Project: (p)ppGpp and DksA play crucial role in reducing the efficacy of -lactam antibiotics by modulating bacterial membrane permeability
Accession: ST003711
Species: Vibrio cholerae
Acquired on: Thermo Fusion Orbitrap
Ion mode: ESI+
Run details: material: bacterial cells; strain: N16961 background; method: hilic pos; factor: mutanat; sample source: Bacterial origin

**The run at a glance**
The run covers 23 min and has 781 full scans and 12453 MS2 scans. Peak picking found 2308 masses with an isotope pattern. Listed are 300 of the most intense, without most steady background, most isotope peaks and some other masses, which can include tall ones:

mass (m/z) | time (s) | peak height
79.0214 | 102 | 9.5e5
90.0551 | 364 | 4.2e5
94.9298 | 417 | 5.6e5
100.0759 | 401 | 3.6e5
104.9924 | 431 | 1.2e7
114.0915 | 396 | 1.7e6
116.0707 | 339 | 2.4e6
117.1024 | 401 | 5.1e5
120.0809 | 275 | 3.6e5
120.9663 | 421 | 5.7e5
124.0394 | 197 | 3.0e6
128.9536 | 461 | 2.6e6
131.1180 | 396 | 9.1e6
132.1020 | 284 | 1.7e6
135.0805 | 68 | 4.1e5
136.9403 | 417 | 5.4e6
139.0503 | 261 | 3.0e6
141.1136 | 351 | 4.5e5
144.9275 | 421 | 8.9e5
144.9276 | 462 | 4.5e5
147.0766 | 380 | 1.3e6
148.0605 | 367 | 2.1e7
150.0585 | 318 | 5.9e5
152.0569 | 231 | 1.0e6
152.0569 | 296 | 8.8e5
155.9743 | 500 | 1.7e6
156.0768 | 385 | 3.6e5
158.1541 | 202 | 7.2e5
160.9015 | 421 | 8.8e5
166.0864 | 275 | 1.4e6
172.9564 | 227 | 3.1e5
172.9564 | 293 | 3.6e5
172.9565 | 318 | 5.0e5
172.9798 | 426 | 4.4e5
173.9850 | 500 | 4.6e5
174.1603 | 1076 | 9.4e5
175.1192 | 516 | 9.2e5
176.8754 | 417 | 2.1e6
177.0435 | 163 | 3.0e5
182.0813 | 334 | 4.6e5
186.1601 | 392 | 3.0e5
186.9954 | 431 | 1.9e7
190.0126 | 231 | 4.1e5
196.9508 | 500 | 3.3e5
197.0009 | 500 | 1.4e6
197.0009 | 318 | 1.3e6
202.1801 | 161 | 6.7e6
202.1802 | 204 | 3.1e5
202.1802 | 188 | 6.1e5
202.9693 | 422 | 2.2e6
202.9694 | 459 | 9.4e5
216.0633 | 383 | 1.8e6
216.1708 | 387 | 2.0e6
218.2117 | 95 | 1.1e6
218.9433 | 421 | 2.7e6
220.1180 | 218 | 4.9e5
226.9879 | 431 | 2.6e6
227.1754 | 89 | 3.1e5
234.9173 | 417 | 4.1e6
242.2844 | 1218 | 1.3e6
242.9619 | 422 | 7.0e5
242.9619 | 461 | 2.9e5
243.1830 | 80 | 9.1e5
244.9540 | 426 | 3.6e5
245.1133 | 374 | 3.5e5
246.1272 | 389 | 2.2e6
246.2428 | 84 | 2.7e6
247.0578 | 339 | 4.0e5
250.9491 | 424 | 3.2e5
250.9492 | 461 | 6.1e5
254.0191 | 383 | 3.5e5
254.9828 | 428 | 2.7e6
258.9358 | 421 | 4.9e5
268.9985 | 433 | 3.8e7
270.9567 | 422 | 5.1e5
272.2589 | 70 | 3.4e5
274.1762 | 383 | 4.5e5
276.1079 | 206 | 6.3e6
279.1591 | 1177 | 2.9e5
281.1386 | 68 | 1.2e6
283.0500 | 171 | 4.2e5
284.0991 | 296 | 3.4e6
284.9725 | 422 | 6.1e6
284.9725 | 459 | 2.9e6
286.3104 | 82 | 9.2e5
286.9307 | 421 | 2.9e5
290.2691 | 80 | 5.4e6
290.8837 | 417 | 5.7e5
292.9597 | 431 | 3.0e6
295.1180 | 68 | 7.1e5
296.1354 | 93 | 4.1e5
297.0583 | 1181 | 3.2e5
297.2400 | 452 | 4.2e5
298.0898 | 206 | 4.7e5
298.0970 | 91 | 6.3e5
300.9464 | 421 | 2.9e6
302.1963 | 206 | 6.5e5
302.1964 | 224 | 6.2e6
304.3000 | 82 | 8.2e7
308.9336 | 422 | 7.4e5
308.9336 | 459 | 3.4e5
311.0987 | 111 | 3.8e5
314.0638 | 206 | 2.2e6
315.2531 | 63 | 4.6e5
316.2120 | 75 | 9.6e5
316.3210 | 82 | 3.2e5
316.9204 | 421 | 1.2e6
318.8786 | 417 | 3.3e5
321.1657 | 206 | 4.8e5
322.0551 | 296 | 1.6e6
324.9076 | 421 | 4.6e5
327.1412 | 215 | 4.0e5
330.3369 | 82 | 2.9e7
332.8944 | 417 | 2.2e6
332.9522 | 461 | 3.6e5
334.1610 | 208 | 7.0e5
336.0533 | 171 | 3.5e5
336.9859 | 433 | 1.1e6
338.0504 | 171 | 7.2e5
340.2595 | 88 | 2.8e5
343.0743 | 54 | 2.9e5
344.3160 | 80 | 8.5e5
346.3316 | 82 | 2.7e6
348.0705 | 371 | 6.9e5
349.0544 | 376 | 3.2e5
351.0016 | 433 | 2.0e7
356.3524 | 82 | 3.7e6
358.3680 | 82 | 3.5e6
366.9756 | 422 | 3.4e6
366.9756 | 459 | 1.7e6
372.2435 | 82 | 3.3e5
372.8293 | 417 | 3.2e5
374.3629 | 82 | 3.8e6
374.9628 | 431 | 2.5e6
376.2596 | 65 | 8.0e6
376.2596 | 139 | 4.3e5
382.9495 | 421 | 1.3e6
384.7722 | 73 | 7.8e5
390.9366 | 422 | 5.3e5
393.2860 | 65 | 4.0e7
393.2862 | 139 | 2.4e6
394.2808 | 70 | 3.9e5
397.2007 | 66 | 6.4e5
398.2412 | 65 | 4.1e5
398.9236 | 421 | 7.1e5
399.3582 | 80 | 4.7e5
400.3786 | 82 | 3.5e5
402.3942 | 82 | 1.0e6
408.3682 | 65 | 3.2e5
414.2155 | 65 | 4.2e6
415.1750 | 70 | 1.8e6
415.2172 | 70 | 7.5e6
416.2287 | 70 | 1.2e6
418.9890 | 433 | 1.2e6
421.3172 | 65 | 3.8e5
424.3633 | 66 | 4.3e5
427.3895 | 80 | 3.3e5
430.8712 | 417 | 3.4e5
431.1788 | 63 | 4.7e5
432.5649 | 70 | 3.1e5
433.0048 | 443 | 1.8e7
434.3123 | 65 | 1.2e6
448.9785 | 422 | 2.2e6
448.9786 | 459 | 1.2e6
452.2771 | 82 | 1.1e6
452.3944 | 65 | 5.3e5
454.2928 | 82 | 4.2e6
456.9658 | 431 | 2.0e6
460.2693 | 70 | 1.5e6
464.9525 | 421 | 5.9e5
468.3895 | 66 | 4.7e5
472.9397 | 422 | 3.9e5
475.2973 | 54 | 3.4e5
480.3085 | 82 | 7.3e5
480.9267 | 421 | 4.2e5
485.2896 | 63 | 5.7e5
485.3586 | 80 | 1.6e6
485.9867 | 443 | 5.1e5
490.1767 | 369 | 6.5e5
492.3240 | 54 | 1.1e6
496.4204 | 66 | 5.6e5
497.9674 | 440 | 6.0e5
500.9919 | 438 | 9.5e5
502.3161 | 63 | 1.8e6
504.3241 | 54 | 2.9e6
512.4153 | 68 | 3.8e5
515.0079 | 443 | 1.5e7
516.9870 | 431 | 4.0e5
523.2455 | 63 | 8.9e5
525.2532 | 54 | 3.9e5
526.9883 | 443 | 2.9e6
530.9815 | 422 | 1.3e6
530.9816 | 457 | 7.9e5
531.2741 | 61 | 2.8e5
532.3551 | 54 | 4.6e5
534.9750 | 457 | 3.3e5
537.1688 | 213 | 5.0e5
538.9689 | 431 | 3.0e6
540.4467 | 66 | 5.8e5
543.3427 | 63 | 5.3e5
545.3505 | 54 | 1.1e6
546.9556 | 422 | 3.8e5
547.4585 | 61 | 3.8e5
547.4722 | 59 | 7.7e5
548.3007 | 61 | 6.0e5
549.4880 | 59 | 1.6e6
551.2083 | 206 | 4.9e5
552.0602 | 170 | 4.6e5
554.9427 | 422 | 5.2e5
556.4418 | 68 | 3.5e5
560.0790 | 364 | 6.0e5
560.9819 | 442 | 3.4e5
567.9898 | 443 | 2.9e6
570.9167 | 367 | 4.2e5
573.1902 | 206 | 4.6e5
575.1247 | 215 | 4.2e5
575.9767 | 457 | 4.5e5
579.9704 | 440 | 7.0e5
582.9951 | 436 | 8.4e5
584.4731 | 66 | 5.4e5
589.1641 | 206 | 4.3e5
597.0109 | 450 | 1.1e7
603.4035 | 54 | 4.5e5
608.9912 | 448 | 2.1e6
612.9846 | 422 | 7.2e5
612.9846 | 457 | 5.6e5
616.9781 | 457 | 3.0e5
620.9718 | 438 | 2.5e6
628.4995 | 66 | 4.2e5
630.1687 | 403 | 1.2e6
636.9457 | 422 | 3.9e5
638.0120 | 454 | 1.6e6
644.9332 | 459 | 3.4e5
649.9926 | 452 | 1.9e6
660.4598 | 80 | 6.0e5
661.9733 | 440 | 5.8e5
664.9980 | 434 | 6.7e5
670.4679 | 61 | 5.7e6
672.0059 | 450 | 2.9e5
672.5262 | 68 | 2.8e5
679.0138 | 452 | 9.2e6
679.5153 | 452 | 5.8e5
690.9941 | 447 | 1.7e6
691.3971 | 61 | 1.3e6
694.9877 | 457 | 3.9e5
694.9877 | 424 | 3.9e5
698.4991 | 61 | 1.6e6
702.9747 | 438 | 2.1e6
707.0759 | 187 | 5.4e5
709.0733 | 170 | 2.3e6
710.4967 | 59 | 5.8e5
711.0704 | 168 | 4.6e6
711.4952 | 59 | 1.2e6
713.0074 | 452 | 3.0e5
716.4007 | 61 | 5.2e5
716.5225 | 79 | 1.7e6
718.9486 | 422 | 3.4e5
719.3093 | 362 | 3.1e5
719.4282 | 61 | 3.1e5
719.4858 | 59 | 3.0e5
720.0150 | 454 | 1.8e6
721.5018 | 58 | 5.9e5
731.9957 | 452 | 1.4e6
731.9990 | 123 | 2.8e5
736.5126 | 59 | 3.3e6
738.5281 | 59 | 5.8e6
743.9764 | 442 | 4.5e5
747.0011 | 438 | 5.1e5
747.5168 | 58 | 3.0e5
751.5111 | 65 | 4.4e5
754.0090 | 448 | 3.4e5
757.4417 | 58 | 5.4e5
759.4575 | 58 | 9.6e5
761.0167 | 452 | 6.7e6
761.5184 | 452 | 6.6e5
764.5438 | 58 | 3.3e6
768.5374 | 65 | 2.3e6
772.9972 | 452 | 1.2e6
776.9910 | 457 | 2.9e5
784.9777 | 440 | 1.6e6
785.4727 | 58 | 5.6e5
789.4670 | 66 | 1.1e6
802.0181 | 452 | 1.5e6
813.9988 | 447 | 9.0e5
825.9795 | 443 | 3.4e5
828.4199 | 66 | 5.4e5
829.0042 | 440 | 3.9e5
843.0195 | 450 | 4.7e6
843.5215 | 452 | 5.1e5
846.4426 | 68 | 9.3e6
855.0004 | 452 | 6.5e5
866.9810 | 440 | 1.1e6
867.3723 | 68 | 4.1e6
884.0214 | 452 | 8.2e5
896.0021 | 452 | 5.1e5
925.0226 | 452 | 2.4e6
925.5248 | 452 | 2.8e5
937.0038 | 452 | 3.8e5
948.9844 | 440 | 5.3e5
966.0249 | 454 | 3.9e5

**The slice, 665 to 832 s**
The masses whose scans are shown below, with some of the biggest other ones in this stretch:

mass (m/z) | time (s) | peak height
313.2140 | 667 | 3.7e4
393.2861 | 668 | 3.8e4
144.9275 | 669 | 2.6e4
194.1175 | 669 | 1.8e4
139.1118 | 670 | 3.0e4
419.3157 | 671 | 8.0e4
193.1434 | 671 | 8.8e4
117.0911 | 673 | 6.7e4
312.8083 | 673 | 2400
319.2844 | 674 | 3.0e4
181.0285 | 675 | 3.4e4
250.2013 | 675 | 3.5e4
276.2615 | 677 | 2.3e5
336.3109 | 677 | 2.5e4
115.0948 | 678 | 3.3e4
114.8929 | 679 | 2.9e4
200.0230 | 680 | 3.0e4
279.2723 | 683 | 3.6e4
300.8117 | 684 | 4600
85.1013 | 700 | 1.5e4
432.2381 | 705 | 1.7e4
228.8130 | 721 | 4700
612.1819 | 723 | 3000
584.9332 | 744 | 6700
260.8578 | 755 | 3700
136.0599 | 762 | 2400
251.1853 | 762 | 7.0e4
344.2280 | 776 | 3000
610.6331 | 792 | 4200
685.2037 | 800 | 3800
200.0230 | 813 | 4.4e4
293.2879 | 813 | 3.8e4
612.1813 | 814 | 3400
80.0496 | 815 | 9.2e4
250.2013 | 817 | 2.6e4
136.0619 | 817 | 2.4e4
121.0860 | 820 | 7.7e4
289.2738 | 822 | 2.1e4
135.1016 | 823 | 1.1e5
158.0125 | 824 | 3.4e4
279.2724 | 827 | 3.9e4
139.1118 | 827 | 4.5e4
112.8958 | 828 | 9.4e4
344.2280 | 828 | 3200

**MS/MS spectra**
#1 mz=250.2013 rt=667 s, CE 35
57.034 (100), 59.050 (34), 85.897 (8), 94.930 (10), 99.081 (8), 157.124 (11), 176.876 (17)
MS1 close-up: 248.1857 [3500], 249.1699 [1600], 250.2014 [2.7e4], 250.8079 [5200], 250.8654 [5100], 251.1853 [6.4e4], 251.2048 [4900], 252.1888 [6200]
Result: Best ion formula, uncertain: C12H28NO4+.
Annotated peaks:
  m/z 57.034 C3H5O+
  m/z 59.050 C3H7O+
  m/z 99.081 C6H11O+
  m/z 157.124 C9H17O2+
Chance of each structure for C12H24O4 [M+NH4]+:
  C=CCOCC(C)OCC(C)OCC(C)O (0.31)
  2-[2-(2-prop-2-enoxypropoxy)propoxy]propan-1-ol, C=CCOC(C)COC(C)COC(C)CO (0.05)
  other (0.64)

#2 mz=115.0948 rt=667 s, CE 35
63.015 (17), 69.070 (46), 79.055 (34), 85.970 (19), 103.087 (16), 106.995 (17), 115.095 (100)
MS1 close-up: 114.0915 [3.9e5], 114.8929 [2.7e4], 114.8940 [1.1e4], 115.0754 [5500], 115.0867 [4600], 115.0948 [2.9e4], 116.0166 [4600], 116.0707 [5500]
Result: Ion formula C6H12NO+; adduct and structure open. What was isolated is the M+1 isotope of that ion. The spectrum may be mixed.

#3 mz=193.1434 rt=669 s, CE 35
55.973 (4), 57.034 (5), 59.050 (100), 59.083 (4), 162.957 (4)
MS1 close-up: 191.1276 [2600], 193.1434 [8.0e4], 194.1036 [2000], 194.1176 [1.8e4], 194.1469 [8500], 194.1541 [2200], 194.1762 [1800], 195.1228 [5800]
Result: C9H21O4+; most likely C9H20O4 as [M+H]+. No structure assigned. Likely class: Organooxygen compounds.
Annotated peaks:
  m/z 57.034 C3H5O+
  m/z 59.050 C3H7O+
Chance of each structure for C9H20O4 [M+H]+:
  1-[2-(1-hydroxypropoxy)propoxy]propan-1-ol, CCC(O)OCC(C)OC(O)CC (0.37)
  2-[2-(2-hydroxypropoxy)propoxy]propan-1-ol, CC(O)COC(C)COC(C)CO (0.19)
  other (0.44)

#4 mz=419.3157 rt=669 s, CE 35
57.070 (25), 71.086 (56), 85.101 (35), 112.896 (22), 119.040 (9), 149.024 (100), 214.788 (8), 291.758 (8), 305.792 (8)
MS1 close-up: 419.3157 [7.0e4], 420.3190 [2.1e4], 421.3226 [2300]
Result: Formula candidates: C26H43O4+ 0.79. Under C26H43O4+: fragments: 149.024 C8H5O3+, 85.101 C6H13+, 71.086 C5H11+, 57.070 C4H9+. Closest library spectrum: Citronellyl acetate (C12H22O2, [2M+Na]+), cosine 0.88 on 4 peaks; too weak to name it.

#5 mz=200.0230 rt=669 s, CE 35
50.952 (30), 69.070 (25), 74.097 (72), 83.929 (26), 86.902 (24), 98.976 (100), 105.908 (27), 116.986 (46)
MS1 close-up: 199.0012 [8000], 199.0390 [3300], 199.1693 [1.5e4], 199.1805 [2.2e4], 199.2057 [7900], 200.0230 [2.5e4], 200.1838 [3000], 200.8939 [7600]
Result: Likely inorganic or metal-containing ion.

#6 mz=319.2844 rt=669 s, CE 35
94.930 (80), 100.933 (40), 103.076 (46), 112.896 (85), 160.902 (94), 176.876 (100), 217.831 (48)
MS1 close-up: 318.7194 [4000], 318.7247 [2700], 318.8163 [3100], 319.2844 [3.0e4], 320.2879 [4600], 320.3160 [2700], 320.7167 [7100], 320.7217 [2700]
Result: Best ion formula, uncertain: C18H39O4+. This ion alone may not settle the call. Much of the strong signal is not assigned to this ion.

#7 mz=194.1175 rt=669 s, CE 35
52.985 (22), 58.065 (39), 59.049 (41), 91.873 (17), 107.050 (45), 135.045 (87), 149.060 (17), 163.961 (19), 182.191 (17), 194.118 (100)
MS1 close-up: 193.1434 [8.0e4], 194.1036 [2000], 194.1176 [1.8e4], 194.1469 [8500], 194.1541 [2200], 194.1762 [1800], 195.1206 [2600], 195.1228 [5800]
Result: Precursor loses C2H7N to 149.060, C3H9N to 135.045.

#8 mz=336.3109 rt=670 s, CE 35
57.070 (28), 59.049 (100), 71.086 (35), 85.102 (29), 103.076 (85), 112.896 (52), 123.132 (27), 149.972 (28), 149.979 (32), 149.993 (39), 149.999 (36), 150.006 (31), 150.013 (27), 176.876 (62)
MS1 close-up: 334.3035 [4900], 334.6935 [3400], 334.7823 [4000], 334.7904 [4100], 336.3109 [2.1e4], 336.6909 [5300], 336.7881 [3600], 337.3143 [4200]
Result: C18H42NO4+; most likely C18H38O4 as [M+NH4]+. No structure assigned. Much of the strong signal is not assigned to this ion.

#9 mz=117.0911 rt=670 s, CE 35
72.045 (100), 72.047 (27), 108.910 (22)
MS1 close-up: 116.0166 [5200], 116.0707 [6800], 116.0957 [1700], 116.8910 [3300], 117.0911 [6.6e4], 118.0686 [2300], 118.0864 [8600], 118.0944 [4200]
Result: C6H13O2+; most likely C6H12O2 as [M+H]+. No structure assigned. Much of the strong signal is not assigned to this ion.

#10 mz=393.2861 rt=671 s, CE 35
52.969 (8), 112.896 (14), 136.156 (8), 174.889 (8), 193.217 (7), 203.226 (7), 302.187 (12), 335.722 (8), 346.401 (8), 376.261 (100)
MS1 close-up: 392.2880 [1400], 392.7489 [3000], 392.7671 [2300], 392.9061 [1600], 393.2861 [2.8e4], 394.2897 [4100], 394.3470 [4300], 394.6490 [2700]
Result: Tentatively CC(C)(C)C(=O)Nc1cc(NC(=O)C(C)(C)C)cc(NC(=O)C(C)(C)C)c1 (C21H33N3O3, [M+NH4]+). Likely class: Benzene and substituted derivatives. This scan alone may not settle the call.
Annotated peaks:
  m/z 376.261 C21H34N3O3+ loss of NH3
Chance of each structure for C21H33N3O3 [M+NH4]+:
  CC(C)(C)C(=O)Nc1cc(NC(=O)C(C)(C)C)cc(NC(=O)C(C)(C)C)c1 (0.55)
  other (0.45)

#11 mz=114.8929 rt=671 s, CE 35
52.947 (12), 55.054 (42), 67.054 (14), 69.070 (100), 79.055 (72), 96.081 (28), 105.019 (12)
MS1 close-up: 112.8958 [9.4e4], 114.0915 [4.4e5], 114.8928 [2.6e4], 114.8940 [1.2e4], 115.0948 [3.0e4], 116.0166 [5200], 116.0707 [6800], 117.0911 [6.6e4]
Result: No confident match or formula. The spectrum may be mixed.

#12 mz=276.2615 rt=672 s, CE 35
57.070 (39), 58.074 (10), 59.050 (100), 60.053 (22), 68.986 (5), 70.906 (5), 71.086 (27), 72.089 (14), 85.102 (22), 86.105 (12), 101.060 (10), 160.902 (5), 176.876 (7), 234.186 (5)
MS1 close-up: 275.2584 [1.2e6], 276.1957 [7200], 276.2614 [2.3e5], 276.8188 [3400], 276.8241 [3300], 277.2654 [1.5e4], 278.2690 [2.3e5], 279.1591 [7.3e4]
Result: C16H35O3+; most likely C16H34O3 as [M+H]+. No structure assigned. What was isolated is the M+1 isotope of that ion.

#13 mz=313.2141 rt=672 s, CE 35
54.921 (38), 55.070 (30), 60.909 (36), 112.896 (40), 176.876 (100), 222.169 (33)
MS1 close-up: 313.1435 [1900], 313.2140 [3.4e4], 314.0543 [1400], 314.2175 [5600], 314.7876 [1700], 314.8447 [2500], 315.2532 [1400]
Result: Ion formula C16H34KO3+; adduct and structure open. This ion alone may not settle the call. Much of the strong signal is not assigned to this ion.

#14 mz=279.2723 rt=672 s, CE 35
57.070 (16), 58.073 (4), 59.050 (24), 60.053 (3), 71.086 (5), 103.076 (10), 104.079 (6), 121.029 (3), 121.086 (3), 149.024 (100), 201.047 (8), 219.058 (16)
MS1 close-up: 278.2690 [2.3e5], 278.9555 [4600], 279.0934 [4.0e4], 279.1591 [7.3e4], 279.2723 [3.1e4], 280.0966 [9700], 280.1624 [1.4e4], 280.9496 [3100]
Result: Ion formula C15H36NO3+; adduct and structure open. What was isolated is the M+1 isotope of that ion. The spectrum may be mixed.

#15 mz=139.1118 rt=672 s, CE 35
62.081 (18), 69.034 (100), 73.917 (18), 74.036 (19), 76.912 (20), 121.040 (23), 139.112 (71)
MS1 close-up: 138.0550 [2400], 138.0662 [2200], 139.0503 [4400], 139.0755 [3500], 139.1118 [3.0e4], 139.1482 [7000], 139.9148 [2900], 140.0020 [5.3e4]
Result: C9H15O+; most likely C9H14O as [M+H]+. No structure assigned.
Annotated peaks:
  m/z 69.034 C4H5O+ loss of C5H10
  m/z 139.112 C9H15O+ (precursor)
Chance of each structure for C9H14O [M+H]+:
  Isophorone, CC1=CC(=O)CC(C)(C)C1 (0.34)
  other (0.66)

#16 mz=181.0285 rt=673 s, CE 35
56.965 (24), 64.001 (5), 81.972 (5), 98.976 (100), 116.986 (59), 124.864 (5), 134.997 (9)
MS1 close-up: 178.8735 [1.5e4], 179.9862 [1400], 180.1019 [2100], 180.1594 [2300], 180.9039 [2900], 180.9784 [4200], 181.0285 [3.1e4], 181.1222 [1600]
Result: Likely inorganic or metal-containing ion.

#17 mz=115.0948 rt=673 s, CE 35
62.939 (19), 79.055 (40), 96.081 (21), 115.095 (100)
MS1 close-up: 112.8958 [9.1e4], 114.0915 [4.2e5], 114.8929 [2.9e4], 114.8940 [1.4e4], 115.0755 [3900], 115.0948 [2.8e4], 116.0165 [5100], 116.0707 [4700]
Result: Tentatively Caprolactam, OC1=NCCCCC1 (C6H11NO, [M+H]+). What was isolated is the M+1 isotope of that ion. The spectrum may be mixed.

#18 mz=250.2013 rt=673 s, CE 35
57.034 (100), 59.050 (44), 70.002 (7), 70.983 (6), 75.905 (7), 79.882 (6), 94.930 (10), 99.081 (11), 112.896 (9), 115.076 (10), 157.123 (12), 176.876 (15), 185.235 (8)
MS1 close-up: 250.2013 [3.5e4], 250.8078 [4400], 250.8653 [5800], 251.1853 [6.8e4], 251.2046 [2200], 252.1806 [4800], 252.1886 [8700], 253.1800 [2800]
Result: Best ion formula, uncertain: C12H28NO4+.
Annotated peaks:
  m/z 57.034 C3H5O+
  m/z 59.050 C3H7O+
  m/z 99.081 C6H11O+
  m/z 115.076 C6H11O2+
  m/z 157.123 C9H17O2+
Chance of each structure for C12H24O4 [M+NH4]+:
  C=CCOCC(C)OCC(C)OCC(C)O (0.31)
  2-[2-(2-prop-2-enoxypropoxy)propoxy]propan-1-ol, C=CCOC(C)COC(C)COC(C)CO (0.05)
  other (0.64)

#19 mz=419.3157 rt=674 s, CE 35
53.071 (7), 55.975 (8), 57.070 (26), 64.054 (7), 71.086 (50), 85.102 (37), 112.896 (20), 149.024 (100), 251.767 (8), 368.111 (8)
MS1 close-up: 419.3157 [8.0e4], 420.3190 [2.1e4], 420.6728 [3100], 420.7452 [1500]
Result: Formula candidates: C26H43O4+ 0.73. The first would be C26H42O4 as [M+H]+. Under C26H43O4+: fragments: 149.024 C8H5O3+, 85.102 C6H13+, 71.086 C5H11+, 57.070 C4H9+. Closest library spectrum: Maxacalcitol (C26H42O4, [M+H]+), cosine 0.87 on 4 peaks; too weak to name it.

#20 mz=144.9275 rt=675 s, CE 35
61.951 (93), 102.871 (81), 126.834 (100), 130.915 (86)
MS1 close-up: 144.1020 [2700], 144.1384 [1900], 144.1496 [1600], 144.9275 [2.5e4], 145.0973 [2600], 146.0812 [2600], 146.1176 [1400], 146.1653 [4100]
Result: Likely inorganic or metal-containing ion.

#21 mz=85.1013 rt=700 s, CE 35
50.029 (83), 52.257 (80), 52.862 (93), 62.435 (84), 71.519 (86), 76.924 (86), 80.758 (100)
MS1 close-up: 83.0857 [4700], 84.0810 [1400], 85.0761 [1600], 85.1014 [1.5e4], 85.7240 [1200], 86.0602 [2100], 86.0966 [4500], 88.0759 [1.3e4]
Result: Ion formula C6H13+; adduct and structure open. Possibly formed in the source. Much of the strong signal is not assigned to this ion.

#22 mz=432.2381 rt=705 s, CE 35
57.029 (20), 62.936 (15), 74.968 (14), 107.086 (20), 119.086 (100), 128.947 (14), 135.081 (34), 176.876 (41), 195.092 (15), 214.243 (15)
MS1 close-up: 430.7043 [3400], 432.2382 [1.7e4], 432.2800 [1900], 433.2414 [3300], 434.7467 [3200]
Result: Best ion formula, uncertain: C24H34NO6+. This scan alone may not settle the call.
Annotated peaks:
  m/z 107.086 C8H11+
  m/z 119.086 C9H11+
  m/z 135.081 C9H11O+

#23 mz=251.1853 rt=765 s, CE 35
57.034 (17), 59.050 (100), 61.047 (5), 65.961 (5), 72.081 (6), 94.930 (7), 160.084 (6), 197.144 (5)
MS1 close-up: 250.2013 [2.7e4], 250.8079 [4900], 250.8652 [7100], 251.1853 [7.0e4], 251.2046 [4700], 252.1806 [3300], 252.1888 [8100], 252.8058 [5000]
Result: Tentatively Tetrapropylene glycol, CC(O)COC(C)COC(C)COC(C)CO (C12H26O5, [M+H]+). Likely class: Organooxygen compounds.
Annotated peaks:
  m/z 57.034 C3H5O+
  m/z 59.050 C3H7O+
Chance of each structure for C12H26O5 [M+H]+:
  Tetrapropylene glycol, CC(O)COC(C)COC(C)COC(C)CO (0.50)
  CC(O)COC(C)COCC(C)OCC(C)O (0.06)
  1-[2-[2-(2-hydroxypropoxy)propoxy]propoxy]propan-2-ol, CC(O)COCC(C)OCC(C)OCC(C)O (0.05)
  CC(O)COCC(C)OC(C)COCC(C)O (0.05)
  3-[3-[3-(3-hydroxypropoxy)propoxy]propoxy]propan-1-ol, OCCCOCCCOCCCOCCCO (0.05)
  other (0.29)

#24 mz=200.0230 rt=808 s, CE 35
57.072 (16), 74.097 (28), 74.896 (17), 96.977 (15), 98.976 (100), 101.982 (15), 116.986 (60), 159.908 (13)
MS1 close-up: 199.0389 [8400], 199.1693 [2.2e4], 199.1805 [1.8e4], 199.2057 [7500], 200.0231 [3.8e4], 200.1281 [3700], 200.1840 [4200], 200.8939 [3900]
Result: Likely inorganic or metal-containing ion. This scan alone may not settle the call.

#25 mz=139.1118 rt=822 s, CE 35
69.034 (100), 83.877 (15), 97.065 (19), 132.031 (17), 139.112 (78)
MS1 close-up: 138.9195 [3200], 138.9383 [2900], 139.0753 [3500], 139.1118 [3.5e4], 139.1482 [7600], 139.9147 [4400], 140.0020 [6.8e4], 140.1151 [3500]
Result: [M+H]+ of C9H14O; a weak lead is Isophorone, CC1=CC(=O)CC(C)(C)C1 or something close to it.
Annotated peaks:
  m/z 69.034 C4H5O+ loss of C5H10
  m/z 97.065 C6H9O+ loss of C3H6
  m/z 139.112 C9H15O+ (precursor)
Chance of each structure for C9H14O [M+H]+:
  Isophorone, CC1=CC(=O)CC(C)(C)C1 (0.48)
  other (0.52)

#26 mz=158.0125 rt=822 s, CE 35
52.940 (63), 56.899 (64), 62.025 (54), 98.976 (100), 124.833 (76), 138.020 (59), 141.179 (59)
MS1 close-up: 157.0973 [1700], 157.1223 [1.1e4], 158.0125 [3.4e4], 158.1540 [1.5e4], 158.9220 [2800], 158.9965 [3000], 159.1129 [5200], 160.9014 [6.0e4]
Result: Likely inorganic or metal-containing ion.

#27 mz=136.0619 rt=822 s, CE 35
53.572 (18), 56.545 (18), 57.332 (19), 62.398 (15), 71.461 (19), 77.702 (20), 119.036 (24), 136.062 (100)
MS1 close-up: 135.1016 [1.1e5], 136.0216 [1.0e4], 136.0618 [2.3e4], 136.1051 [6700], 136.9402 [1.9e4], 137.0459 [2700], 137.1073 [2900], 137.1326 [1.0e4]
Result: Ion formula C5H6N5+; adduct and structure open. This scan alone may not settle the call.

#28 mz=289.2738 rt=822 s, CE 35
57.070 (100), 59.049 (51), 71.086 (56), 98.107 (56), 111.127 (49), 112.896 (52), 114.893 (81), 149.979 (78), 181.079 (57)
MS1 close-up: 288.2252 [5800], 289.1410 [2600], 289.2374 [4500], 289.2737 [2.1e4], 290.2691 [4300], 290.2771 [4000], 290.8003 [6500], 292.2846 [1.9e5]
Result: Best ion formula, uncertain: C17H37O3+. This scan alone may not settle the call. Much of the strong signal is not assigned to this ion.

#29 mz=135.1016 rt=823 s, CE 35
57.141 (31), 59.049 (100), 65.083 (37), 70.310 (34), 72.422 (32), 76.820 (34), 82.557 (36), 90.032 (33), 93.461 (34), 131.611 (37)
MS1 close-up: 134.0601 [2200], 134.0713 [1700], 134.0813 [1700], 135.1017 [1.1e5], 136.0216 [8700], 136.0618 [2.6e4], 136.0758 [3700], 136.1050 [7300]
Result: C6H15O3+; most likely C6H14O3 as [M+H]+. No structure assigned. Much of the strong signal is not assigned to this ion.

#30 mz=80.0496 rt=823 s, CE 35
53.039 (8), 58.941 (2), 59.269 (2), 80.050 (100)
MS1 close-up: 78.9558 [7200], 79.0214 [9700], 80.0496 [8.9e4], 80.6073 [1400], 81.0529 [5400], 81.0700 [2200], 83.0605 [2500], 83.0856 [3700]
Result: Ion formula C5H6N+; adduct and structure open. This scan alone may not settle the call.
Annotated peaks:
  m/z 53.039 C4H5+ loss of HCN
  m/z 80.050 C5H6N+ (precursor)

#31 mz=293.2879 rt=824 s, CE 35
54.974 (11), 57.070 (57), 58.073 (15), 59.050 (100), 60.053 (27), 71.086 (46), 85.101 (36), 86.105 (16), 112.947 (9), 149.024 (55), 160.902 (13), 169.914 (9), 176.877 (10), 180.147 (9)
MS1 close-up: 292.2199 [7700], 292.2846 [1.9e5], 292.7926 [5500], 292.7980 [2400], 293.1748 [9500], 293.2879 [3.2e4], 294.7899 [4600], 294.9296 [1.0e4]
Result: C16H38NO3+; most likely C16H34O3 as [M+NH4]+. No structure assigned. What was isolated is the M+1 isotope of that ion.

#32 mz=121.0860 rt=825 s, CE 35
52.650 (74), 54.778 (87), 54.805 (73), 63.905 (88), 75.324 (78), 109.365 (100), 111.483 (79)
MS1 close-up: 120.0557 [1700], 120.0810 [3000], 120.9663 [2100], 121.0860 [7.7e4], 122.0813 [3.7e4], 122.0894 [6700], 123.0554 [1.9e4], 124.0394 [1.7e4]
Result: Ion formula C5H13O3+; adduct and structure open. This ion alone may not settle the call. Much of the strong signal is not assigned to this ion.

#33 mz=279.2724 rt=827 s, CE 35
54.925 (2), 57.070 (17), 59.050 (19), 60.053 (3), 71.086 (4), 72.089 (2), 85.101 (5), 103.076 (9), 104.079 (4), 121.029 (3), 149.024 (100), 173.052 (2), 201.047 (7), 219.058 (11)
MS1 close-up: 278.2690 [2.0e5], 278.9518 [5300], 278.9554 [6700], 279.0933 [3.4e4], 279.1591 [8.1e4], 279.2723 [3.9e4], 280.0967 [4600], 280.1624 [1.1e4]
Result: Ion formula C15H36NO3+; adduct and structure open. What was isolated is the M+1 isotope of that ion. The spectrum may be mixed.

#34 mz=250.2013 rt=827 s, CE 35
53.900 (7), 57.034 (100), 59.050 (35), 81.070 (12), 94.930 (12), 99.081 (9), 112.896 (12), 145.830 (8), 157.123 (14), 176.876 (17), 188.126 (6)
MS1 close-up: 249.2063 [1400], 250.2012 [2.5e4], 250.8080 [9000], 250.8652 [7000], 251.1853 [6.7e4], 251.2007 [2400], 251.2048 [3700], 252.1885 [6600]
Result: Best ion formula, uncertain: C12H28NO4+.
Annotated peaks:
  m/z 57.034 C3H5O+
  m/z 59.050 C3H7O+
  m/z 81.070 C6H9+
  m/z 99.081 C6H11O+
  m/z 157.123 C9H17O2+
Chance of each structure for C12H24O4 [M+NH4]+:
  C=CCOCC(C)OCC(C)OCC(C)O (0.31)
  2-[2-(2-prop-2-enoxypropoxy)propoxy]propan-1-ol, C=CCOC(C)COC(C)COC(C)CO (0.05)
  other (0.64)

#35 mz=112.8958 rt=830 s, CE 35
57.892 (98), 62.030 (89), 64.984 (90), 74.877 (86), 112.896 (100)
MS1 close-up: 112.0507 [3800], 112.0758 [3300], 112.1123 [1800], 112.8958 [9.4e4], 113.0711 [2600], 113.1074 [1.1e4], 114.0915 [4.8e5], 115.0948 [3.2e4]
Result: Likely inorganic or metal-containing ion.

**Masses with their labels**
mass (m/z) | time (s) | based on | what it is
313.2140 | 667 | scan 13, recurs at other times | probably C16H34KO3+ (the spectrum may be mixed) (perhaps background, or a peak's tail)
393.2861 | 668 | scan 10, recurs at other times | tentatively CC(C)(C)C(=O)Nc1cc(NC(=O)C(C)(C)C)cc(NC(=O)C(C)(C)C)c1, C21H33N3O3 [M+NH4]+, usually a lab contaminant (perhaps background, or a peak's tail)
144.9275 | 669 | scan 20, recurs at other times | probably an inorganic or metal-containing ion (perhaps background, or a peak's tail)
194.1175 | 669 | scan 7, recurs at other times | unknown (perhaps background, or a peak's tail)
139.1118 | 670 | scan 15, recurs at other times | probably C9H14O [M+H]+ (perhaps background, or a peak's tail)
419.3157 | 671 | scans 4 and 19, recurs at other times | unknown (perhaps background, or a peak's tail)
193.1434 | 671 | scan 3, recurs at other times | probably C9H20O4 [M+H]+ (perhaps background, or a peak's tail)
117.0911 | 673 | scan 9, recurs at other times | probably C6H12O2 [M+H]+ (the spectrum may be mixed) (perhaps background, or a peak's tail)
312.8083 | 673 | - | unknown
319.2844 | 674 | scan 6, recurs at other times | tentatively C18H39O4+ (the spectrum may be mixed) (perhaps background, or a peak's tail)
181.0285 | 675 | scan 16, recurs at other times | probably an inorganic or metal-containing ion (perhaps background, or a peak's tail)
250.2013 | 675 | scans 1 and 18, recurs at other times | tentatively C12H28NO4+ (perhaps background, or a peak's tail)
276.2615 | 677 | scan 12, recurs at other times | perhaps an isotope peak of C16H35O3+ (perhaps background, or a peak's tail)
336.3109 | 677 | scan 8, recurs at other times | probably C18H38O4 [M+NH4]+ (the spectrum may be mixed) (perhaps background, or a peak's tail)
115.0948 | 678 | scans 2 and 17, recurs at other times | perhaps an isotope peak of C6H12NO+ (perhaps background, or a peak's tail)
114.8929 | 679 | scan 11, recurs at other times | unknown (perhaps background, or a peak's tail)
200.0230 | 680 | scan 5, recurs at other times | probably an inorganic or metal-containing ion (perhaps background, or a peak's tail)
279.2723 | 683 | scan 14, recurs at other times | perhaps an isotope peak of C15H36NO3+ (perhaps background, or a peak's tail)
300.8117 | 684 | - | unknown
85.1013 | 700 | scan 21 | probably C6H13+ (the spectrum may be mixed)
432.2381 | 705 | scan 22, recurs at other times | tentatively C24H34NO6+ (perhaps background, or a peak's tail)
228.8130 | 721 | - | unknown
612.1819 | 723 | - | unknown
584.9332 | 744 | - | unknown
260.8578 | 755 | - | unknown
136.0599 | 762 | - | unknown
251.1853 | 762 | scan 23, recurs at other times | tentatively Tetrapropylene glycol, C12H26O5 [M+H]+, usually a lab contaminant (perhaps background, or a peak's tail)
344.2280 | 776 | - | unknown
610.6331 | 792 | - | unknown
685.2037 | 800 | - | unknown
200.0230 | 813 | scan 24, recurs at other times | probably an inorganic or metal-containing ion (perhaps background, or a peak's tail)
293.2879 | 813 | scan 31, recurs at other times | perhaps an isotope peak of C16H38NO3+ (perhaps background, or a peak's tail)
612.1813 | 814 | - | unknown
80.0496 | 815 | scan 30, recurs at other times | probably C5H6N+ (perhaps background, or a peak's tail)
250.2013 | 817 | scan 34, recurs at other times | tentatively C12H28NO4+ (perhaps background, or a peak's tail)
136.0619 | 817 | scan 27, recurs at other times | probably C5H6N5+ (perhaps background, or a peak's tail)
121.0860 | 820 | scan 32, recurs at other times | probably C5H13O3+ (the spectrum may be mixed) (perhaps background, or a peak's tail)
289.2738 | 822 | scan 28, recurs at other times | tentatively C17H37O3+ (the spectrum may be mixed) (perhaps background, or a peak's tail)
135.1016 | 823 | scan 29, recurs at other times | probably C6H14O3 [M+H]+ (the spectrum may be mixed) (perhaps background, or a peak's tail)
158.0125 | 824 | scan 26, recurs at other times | probably an inorganic or metal-containing ion (perhaps background, or a peak's tail)
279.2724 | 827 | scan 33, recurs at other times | perhaps an isotope peak of C15H36NO3+ (perhaps background, or a peak's tail)
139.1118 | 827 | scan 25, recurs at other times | tentatively Isophorone or an isomer, C9H14O [M+H]+ (perhaps background, or a peak's tail)
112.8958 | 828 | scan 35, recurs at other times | probably an inorganic or metal-containing ion (perhaps background, or a peak's tail)
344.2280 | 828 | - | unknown